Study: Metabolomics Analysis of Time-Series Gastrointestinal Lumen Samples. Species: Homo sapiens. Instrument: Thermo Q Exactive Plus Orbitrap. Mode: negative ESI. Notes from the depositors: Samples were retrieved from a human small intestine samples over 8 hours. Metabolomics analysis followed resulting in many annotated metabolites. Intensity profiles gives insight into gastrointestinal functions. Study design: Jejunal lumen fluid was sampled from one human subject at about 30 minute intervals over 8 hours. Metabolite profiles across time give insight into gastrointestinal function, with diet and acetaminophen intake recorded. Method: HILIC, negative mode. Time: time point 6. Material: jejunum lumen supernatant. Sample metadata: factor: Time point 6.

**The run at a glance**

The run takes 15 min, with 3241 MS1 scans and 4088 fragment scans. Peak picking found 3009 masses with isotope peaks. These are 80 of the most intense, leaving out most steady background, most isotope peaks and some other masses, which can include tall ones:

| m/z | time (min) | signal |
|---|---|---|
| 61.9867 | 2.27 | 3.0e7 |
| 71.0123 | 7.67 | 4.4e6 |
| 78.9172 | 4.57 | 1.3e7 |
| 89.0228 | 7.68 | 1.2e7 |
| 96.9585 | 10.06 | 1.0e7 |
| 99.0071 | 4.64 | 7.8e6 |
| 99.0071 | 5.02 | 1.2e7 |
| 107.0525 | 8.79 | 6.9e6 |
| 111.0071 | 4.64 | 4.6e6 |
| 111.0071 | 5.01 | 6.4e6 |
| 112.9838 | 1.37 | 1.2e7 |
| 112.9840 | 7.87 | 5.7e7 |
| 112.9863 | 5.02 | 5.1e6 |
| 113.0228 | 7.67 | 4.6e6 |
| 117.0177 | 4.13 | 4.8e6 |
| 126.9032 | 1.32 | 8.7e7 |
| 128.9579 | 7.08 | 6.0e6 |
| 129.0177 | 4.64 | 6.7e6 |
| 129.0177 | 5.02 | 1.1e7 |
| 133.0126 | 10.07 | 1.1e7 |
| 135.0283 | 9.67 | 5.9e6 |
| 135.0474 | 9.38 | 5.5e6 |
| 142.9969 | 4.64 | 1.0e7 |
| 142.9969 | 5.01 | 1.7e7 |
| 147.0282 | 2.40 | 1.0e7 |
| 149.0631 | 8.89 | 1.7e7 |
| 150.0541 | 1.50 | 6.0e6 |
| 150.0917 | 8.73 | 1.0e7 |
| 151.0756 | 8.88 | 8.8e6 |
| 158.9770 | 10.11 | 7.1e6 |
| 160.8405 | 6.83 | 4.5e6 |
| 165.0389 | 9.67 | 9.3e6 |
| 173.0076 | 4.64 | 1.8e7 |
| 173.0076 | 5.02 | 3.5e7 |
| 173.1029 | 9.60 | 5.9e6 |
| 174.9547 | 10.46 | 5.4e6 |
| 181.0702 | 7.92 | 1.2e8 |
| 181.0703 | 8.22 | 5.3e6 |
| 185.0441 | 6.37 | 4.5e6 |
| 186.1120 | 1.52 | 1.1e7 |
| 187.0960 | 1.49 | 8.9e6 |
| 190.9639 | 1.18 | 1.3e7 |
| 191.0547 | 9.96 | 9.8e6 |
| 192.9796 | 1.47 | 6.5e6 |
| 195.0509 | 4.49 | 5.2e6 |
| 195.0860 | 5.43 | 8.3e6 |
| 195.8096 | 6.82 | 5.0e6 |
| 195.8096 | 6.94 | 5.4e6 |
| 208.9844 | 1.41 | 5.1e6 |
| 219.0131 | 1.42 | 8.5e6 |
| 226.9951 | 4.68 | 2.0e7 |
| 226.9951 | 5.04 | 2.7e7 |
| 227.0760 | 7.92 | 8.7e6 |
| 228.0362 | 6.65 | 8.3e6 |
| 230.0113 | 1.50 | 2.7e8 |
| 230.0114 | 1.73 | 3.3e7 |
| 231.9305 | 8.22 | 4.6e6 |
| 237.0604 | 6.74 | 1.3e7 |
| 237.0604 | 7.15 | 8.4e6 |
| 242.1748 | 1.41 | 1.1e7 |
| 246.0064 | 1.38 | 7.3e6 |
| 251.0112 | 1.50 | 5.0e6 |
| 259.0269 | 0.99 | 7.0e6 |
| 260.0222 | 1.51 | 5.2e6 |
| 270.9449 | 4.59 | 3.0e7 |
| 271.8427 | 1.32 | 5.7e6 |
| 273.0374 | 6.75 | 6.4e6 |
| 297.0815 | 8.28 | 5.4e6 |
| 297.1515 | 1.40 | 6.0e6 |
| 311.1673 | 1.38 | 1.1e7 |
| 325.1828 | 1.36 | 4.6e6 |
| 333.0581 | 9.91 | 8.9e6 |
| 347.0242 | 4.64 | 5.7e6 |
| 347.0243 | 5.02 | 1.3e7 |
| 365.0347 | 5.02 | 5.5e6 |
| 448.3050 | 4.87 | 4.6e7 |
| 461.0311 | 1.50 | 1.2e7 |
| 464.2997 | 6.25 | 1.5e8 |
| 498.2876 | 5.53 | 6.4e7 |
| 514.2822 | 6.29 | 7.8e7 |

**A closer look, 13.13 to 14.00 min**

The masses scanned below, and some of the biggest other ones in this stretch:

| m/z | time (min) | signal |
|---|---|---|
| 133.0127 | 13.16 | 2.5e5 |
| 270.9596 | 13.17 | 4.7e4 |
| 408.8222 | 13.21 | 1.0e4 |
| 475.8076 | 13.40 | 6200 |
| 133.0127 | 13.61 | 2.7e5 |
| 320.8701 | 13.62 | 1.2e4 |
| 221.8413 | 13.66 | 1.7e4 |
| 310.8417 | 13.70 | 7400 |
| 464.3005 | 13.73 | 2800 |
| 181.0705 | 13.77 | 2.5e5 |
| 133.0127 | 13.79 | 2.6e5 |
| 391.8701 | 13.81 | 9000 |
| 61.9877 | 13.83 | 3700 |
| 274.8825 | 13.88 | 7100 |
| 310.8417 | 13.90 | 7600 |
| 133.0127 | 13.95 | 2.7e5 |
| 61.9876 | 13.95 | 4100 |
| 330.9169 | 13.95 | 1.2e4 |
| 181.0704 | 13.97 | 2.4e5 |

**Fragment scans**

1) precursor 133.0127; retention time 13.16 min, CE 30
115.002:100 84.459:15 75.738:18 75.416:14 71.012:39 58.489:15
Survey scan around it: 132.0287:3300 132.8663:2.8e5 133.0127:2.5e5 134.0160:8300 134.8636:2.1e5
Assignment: Composition C4H5O5-; not identified further. Confidence 0.92. The spectrum may be mixed.
Assigned peaks:
71.012 C3H3O2-
115.002 C4H3O4-

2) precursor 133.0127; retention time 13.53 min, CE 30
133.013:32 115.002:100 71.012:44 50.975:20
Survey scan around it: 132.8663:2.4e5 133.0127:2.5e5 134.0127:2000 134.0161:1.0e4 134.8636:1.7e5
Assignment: Composition C4H5O5-; not identified further. Confidence 1.00.
Assigned peaks:
71.012 C3H3O2-
115.002 C4H3O4-
133.013 precursor

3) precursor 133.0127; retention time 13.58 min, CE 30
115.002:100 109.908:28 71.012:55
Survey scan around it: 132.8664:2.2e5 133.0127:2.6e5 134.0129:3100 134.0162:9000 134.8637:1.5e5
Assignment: Composition C4H5O5-; not identified further. Confidence 1.00.
Assigned peaks:
71.012 C3H3O2-
115.002 C4H3O4-

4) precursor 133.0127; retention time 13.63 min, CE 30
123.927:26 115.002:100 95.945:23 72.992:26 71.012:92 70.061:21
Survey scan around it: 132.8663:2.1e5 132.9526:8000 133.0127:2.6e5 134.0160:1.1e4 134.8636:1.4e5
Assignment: Composition C4H5O5-; not identified further. Confidence 0.92.
Assigned peaks:
71.012 C3H3O2-
72.992 C2HO3-
115.002 C4H3O4-

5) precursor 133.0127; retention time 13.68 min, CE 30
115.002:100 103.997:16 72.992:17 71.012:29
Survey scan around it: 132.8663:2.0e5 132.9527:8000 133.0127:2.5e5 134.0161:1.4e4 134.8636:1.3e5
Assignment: Composition C4H5O5-; not identified further. Confidence 1.00.
Assigned peaks:
71.012 C3H3O2-
72.992 C2HO3-
115.002 C4H3O4-

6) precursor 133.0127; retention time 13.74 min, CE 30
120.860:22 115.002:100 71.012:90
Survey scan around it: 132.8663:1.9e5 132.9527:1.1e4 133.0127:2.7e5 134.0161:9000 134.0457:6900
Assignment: Composition C4H5O5-; not identified further. Confidence 1.00.
Assigned peaks:
71.012 C3H3O2-
115.002 C4H3O4-

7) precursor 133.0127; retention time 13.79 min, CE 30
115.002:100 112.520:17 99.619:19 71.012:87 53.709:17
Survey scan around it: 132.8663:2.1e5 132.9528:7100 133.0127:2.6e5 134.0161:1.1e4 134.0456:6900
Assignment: Composition C4H5O5-; not identified further. Confidence 0.92.
Assigned peaks:
71.012 C3H3O2-
115.002 C4H3O4-

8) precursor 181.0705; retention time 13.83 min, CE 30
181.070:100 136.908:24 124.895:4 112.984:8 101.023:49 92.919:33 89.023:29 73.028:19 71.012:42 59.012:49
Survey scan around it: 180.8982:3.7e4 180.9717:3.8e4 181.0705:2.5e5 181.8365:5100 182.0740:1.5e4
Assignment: Formula C6H14O6, ion [M-H]-. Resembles Mannitol (OCC(O)C(O)C(O)C(O)CO) but not peak for peak; possibly an isomer.
Assigned peaks:
59.012 C2H3O2-
71.012 C3H3O2-
73.028 C3H5O2-
89.023 C3H5O3-
101.023 C4H5O3-
181.070 precursor

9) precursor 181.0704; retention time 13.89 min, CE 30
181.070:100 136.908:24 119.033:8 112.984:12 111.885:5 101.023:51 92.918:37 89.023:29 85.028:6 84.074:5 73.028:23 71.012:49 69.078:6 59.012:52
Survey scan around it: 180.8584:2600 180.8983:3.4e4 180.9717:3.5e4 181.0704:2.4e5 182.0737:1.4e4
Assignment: Level 3: C6H14O6 | [M-H]- | Mannitol or isomer | OCC(O)C(O)C(O)C(O)CO.
Assigned peaks:
59.012 C2H3O2-
71.012 C3H3O2-
73.028 C3H5O2-
85.028 C4H5O2-
89.023 C3H5O3-
101.023 C4H5O3-
119.033 C4H7O4-
181.070 precursor

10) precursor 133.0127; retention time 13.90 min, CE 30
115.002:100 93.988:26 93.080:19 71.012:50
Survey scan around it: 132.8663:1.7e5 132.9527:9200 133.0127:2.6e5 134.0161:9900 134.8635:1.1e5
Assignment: Composition C4H5O5-; not identified further. Confidence 0.99.
Assigned peaks:
71.012 C3H3O2-
115.002 C4H3O4-

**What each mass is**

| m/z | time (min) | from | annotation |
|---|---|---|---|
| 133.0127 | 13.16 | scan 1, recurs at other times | C4H5O5- (the spectrum may be mixed) (perhaps background, or a peak's tail) |
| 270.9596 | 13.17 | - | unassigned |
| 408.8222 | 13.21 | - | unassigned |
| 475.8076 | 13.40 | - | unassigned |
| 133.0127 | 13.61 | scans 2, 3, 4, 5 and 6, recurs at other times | C4H5O5- (perhaps background, or a peak's tail) |
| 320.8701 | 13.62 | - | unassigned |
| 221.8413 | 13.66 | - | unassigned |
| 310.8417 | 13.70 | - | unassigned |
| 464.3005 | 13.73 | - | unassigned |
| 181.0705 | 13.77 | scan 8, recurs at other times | tentatively Mannitol or an isomer, C6H14O6 [M-H]- (perhaps background, or a peak's tail) |
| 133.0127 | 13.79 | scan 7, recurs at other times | C4H5O5- (perhaps background, or a peak's tail) |
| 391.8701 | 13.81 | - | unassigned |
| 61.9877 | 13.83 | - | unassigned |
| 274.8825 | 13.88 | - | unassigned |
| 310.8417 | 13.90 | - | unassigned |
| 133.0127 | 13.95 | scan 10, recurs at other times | C4H5O5- (perhaps background, or a peak's tail) |
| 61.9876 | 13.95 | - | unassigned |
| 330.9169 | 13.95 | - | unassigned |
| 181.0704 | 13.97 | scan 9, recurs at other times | tentatively Mannitol or an isomer, C6H14O6 [M-H]- (perhaps background, or a peak's tail) |